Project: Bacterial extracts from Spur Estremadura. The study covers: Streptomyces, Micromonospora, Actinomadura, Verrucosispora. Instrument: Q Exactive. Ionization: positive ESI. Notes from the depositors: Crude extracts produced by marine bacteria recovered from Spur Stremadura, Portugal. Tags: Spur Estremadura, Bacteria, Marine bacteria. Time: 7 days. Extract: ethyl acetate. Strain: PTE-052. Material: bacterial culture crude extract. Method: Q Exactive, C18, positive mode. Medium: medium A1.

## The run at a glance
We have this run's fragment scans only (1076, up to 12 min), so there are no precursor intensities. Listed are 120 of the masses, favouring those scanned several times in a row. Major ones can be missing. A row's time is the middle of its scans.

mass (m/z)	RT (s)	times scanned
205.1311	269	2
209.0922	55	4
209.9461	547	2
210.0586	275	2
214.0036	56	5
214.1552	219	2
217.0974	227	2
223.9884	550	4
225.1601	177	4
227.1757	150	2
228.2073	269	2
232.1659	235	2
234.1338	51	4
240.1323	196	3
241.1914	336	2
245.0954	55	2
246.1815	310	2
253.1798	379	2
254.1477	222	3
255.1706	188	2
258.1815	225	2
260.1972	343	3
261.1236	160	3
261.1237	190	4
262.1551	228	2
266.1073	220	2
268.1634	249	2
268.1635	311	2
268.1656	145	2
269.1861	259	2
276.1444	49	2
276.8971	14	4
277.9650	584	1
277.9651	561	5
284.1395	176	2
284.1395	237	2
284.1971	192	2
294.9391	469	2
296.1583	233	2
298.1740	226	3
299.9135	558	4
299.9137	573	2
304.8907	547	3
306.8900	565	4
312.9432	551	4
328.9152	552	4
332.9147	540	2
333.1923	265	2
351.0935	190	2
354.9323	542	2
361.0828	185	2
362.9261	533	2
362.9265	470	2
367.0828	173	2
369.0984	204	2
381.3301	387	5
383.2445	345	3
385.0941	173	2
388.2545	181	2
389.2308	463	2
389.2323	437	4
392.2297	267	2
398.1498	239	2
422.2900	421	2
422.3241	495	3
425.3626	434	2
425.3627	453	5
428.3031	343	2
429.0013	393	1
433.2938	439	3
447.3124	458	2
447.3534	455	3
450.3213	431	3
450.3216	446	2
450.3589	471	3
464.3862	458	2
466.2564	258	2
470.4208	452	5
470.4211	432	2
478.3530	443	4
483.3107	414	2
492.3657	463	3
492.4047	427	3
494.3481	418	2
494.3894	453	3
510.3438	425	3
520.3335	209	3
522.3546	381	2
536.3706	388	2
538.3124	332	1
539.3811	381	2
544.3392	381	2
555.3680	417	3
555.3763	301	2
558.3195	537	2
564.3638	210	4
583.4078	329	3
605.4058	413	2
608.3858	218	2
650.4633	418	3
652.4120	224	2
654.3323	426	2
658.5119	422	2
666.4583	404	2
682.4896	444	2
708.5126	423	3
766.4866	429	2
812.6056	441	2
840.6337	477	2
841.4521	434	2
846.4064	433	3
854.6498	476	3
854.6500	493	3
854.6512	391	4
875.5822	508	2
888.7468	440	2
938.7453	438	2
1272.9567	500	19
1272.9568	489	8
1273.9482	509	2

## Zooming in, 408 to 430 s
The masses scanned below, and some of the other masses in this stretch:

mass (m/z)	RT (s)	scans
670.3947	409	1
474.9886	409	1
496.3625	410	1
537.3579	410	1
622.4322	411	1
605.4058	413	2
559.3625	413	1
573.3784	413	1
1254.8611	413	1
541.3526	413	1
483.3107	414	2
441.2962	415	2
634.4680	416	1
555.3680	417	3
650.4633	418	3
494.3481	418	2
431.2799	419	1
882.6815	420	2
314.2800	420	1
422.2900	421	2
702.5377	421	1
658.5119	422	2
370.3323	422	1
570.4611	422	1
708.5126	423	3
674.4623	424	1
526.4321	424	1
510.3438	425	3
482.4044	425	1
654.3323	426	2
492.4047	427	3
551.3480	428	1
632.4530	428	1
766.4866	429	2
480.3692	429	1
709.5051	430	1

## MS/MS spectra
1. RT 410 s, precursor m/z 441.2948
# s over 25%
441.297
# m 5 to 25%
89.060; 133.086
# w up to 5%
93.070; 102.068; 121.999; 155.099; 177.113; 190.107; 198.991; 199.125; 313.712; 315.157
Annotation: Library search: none. No confident formula. By mass alone: 93.070 C7H9+, 89.060 C4H9O2+.

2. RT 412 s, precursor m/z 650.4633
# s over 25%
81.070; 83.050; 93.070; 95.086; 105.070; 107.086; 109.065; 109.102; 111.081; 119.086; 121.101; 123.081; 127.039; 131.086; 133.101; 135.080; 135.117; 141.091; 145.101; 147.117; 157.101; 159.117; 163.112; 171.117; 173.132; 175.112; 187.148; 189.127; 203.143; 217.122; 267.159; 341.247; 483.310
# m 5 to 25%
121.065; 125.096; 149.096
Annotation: Ion C37H64NO8+, likely [M+NH4]+ of C37H60O8; structure open. Estimated probability 0.72.
Peak assignments: 341.247 = C23H33O2+; 267.159 = C15H23O4+; 217.122 = C14H17O2+; 203.143 = C14H19O+; 189.127 = C13H17O+; 187.148 = C14H19+; 175.112 = C12H15O+; 173.132 = C13H17+; 171.117 = C13H15+; 163.112 = C11H15O+; 159.117 = C12H15+; 157.101 = C12H13+; 149.096 = C10H13O+; 147.117 = C11H15+; 145.101 = C11H13+; 141.091 = C8H13O2+; 135.117 = C10H15+; 135.080 = C9H11O+; 133.101 = C10H13+; 131.086 = C10H11+; 127.039 = C6H7O3+; 125.096 = C8H13O+; 123.081 = C8H11O+; 121.101 = C9H13+; 121.065 = C8H9O+; 119.086 = C9H11+; 111.081 = C7H11O+; 109.102 = C8H13+; 109.065 = C7H9O+; 107.086 = C8H11+; 105.070 = C8H9+; 95.086 = C7H11+; 93.070 = C7H9+; 83.050 = C5H7O+; 81.070 = C6H9+

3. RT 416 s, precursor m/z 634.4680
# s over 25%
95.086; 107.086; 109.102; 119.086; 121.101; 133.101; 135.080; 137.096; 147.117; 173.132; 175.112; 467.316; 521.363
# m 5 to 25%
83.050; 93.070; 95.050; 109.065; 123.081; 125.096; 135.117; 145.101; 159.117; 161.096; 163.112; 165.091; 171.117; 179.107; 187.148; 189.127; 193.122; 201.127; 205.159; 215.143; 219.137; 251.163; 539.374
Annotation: Ion formula probably C37H64NO7+. Estimated probability 0.74.
Peak assignments: 539.374 = C34H51O5+; 521.363 = C34H49O4+; 219.137 = C14H19O2+; 215.143 = C15H19O+; 205.159 = C14H21O+; 201.127 = C14H17O+; 193.122 = C12H17O2+; 189.127 = C13H17O+; 187.148 = C14H19+; 179.107 = C11H15O2+; 175.112 = C12H15O+; 173.132 = C13H17+; 171.117 = C13H15+; 165.091 = C10H13O2+; 163.112 = C11H15O+; 161.096 = C11H13O+; 159.117 = C12H15+; 147.117 = C11H15+; 145.101 = C11H13+; 137.096 = C9H13O+; 135.117 = C10H15+; 135.080 = C9H11O+; 133.101 = C10H13+; 125.096 = C8H13O+; 123.081 = C8H11O+; 121.101 = C9H13+; 119.086 = C9H11+; 109.102 = C8H13+; 109.065 = C7H9O+; 107.086 = C8H11+; 95.086 = C7H11+; 95.050 = C6H7O+; 93.070 = C7H9+; 83.050 = C5H7O+

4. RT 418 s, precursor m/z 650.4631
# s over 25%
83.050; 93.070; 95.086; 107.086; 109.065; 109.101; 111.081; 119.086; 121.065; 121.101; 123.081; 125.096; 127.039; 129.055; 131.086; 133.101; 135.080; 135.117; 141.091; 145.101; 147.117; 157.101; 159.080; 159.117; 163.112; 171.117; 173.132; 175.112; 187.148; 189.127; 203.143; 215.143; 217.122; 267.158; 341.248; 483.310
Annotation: Ion C37H64NO8+, likely [M+NH4]+ of C37H60O8; structure open. Estimated probability 0.72.
Peak assignments: 341.248 = C23H33O2+; 267.158 = C15H23O4+; 217.122 = C14H17O2+; 215.143 = C15H19O+; 203.143 = C14H19O+; 189.127 = C13H17O+; 187.148 = C14H19+; 175.112 = C12H15O+; 173.132 = C13H17+; 171.117 = C13H15+; 163.112 = C11H15O+; 159.117 = C12H15+; 159.080 = C11H11O+; 157.101 = C12H13+; 147.117 = C11H15+; 145.101 = C11H13+; 141.091 = C8H13O2+; 135.117 = C10H15+; 135.080 = C9H11O+; 133.101 = C10H13+; 131.086 = C10H11+; 129.055 = C6H9O3+; 127.039 = C6H7O3+; 125.096 = C8H13O+; 123.081 = C8H11O+; 121.101 = C9H13+; 121.065 = C8H9O+; 119.086 = C9H11+; 111.081 = C7H11O+; 109.101 = C8H13+; 109.065 = C7H9O+; 107.086 = C8H11+; 95.086 = C7H11+; 93.070 = C7H9+; 83.050 = C5H7O+

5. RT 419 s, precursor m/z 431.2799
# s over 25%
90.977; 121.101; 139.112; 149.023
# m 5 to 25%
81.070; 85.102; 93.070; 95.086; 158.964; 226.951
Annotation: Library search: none. Formula candidates: C26H39O5+ 0.68. If right, neutral C26H38O5, [M+H]+. If C26H39O5+: fragment formulas: 149.023 C8H5O3+, 139.112 C9H15O+, 121.101 C9H13+, 95.086 C7H11+, 93.070 C7H9+, 85.102 C6H13+, 81.070 C6H9+.

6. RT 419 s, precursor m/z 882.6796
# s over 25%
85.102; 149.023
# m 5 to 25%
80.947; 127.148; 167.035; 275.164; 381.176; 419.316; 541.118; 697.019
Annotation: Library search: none. No confident formula. By mass alone: 127.148 C9H19+, 85.102 C6H13+.

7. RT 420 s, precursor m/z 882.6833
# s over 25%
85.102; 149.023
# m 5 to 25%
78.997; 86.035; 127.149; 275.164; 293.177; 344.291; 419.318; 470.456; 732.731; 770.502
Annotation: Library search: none. No confident formula. By mass alone: 127.149 C9H19+, 85.102 C6H13+.

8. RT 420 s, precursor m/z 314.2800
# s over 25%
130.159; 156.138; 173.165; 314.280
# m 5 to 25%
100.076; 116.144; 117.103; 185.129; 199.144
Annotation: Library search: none. Formula candidates: C17H36N3O2+ 0.77. If right, neutral C17H35N3O2, [M+H]+. If C17H36N3O2+: assigned product ions: 199.144 C10H19N2O2+, 185.129 C9H17N2O2+, 173.165 C9H21N2O+, 156.138 C9H18NO+, 130.159 C8H20N+, 117.103 C5H13N2O+, 116.144 C7H18N+, 100.076 C5H10NO+.

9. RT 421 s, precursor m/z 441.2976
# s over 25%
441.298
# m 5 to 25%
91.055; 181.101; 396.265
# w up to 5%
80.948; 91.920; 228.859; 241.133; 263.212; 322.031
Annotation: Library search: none. No confident formula. By mass alone: 91.055 C7H7+.

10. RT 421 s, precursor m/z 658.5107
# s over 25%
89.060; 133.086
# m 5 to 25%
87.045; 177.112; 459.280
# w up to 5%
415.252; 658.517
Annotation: Ion C33H72NO11+, likely [M+NH4]+ of C33H68O11; structure open. Estimated probability 0.78. Likely class: Organooxygen compounds.
Possible structures for C33H68O11 [M+NH4]+ (probability): C13-Alcohol-10-ethoxylate, CCCCCCCCCCCCCOCCOCCOCCOCCOCCOCCOCCOCCOCCOCCO (23%); CCCCCCCCCCCC(C)OCCOCCOCCOCCOCCOCCOCCOCCOCCOCCO (20%); CC(C)CCCCCCCCCCOCCOCCOCCOCCOCCOCCOCCOCCOCCOCCO (5%); not listed (52%)
Peak assignments: 658.517 = precursor; 459.280 = C20H43O11+; 177.112 = C8H17O4+; 133.086 = C6H13O3+; 89.060 = C4H9O2+; 87.045 = C4H7O2+

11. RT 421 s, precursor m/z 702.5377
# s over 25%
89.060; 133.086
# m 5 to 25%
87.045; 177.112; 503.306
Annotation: Ion C35H76NO12+, likely [M+NH4]+ of C35H72O12; structure open. Estimated probability 0.87. Likely class: Organooxygen compounds.
Possible structures for C35H72O12 [M+NH4]+ (probability): CCCCCCCCCCCCCOCCOCCOCCOCCOCCOCCOCCOCCOCCOCCOCCO (46%); CC(C)CCCCCCCCCCOCCOCCOCCOCCOCCOCCOCCOCCOCCOCCOCCO (4%); not listed (50%)
Peak assignments: 503.306 = C22H47O12+; 177.112 = C8H17O4+; 133.086 = C6H13O3+; 89.060 = C4H9O2+; 87.045 = C4H7O2+

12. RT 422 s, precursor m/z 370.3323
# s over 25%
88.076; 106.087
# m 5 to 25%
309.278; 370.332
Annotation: Likely the lipid FA 18:1 amide of diethanolamine (C22H43NO3, [M+H]+). Estimated probability 0.77.
Peak assignments: 370.332 = precursor; 309.278 = C20H37O2+ loss of C2H7NO; 106.087 = C4H12NO2+; 88.076 = C4H10NO+

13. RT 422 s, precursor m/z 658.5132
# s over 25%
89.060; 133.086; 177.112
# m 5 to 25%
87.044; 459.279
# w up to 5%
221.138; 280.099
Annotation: Ion C33H72NO11+, likely [M+NH4]+ of C33H68O11; structure open. Estimated probability 0.78. Likely class: Organooxygen compounds.
Possible structures for C33H68O11 [M+NH4]+ (probability): C13-Alcohol-10-ethoxylate, CCCCCCCCCCCCCOCCOCCOCCOCCOCCOCCOCCOCCOCCOCCO (23%); CCCCCCCCCCCC(C)OCCOCCOCCOCCOCCOCCOCCOCCOCCOCCO (20%); CC(C)CCCCCCCCCCOCCOCCOCCOCCOCCOCCOCCOCCOCCOCCO (5%); not listed (52%)
Peak assignments: 459.279 = C20H43O11+; 221.138 = C10H21O5+; 177.112 = C8H17O4+; 133.086 = C6H13O3+; 89.060 = C4H9O2+; 87.044 = C4H7O2+

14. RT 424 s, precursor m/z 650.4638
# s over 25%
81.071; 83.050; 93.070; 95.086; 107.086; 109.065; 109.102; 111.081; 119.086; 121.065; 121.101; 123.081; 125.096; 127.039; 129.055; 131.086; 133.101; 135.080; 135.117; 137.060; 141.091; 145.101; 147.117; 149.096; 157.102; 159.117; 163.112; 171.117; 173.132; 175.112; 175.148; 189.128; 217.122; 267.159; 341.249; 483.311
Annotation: Ion C37H64NO8+, likely [M+NH4]+ of C37H60O8; structure open. Estimated probability 0.72.
Peak assignments: 341.249 = C23H33O2+; 267.159 = C15H23O4+; 217.122 = C14H17O2+; 189.128 = C13H17O+; 175.148 = C13H19+; 175.112 = C12H15O+; 173.132 = C13H17+; 171.117 = C13H15+; 163.112 = C11H15O+; 159.117 = C12H15+; 157.102 = C12H13+; 149.096 = C10H13O+; 147.117 = C11H15+; 145.101 = C11H13+; 141.091 = C8H13O2+; 137.060 = C8H9O2+; 135.117 = C10H15+; 135.080 = C9H11O+; 133.101 = C10H13+; 131.086 = C10H11+; 129.055 = C6H9O3+; 127.039 = C6H7O3+; 125.096 = C8H13O+; 123.081 = C8H11O+; 121.101 = C9H13+; 121.065 = C8H9O+; 119.086 = C9H11+; 111.081 = C7H11O+; 109.102 = C8H13+; 109.065 = C7H9O+; 107.086 = C8H11+; 95.086 = C7H11+; 93.070 = C7H9+; 83.050 = C5H7O+; 81.071 = C6H9+

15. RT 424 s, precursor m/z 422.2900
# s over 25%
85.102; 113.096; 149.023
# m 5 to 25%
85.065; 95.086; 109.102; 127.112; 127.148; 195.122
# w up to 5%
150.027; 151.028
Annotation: Ion formula probably C24H40NO5+. This scan alone may not settle the call. Estimated probability 0.85.
Peak assignments: 195.122 = C8H19O5+; 149.023 = C8H5O3+; 127.148 = C9H19+; 127.112 = C8H15O+; 113.096 = C7H13O+; 109.102 = C8H13+; 95.086 = C7H11+; 85.102 = C6H13+; 85.065 = C5H9O+

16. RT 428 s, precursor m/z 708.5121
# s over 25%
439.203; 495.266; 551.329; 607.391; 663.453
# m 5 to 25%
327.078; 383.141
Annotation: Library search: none. Formula candidates: C44H71NO4P+ 0.14. Neutral losses: C2H7N to 663.453.

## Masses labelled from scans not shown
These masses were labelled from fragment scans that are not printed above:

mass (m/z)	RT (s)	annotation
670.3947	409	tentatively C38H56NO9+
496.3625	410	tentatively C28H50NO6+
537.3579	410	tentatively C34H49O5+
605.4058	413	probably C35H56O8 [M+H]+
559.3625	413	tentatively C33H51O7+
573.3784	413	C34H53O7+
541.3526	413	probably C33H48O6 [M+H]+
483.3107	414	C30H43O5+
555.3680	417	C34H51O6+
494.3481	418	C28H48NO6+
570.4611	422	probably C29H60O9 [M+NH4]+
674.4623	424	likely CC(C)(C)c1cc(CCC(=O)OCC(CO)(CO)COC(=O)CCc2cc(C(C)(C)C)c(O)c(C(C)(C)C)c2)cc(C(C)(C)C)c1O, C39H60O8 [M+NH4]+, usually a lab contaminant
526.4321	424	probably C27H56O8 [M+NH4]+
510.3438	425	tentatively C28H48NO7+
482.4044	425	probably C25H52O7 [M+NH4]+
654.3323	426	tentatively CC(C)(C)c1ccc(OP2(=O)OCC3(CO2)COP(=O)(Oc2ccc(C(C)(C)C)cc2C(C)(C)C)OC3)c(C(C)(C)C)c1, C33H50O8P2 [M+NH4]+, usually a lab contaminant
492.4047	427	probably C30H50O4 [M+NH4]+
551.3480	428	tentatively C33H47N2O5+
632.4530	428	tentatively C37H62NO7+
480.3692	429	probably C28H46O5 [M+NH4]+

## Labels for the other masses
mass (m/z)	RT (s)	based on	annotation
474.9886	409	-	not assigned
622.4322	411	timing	probably [M+NH4]+ of the molecule that gives 605.4058 (C35H56O8)
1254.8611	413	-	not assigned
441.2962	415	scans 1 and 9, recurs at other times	not assigned (perhaps background, or a peak's tail)
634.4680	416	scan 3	tentatively C37H64NO7+
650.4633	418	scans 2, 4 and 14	probably C37H60O8 [M+NH4]+
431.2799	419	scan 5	not assigned
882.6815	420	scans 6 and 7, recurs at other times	not assigned (perhaps background, or a peak's tail)
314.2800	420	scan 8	not assigned
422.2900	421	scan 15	tentatively C24H40NO5+
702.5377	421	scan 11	probably C35H72O12 [M+NH4]+
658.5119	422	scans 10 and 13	probably C33H68O11 [M+NH4]+
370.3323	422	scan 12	likely FA 18:1 amide of diethanolamine, C22H43NO3 [M+H]+, usually a lab contaminant
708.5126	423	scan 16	not assigned
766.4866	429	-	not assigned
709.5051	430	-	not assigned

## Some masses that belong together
- At 413 s, 2 masses probably come from one molecule, C35H56O8: 605.4058 [M+H]+ and 622.4322 [M+NH4]+.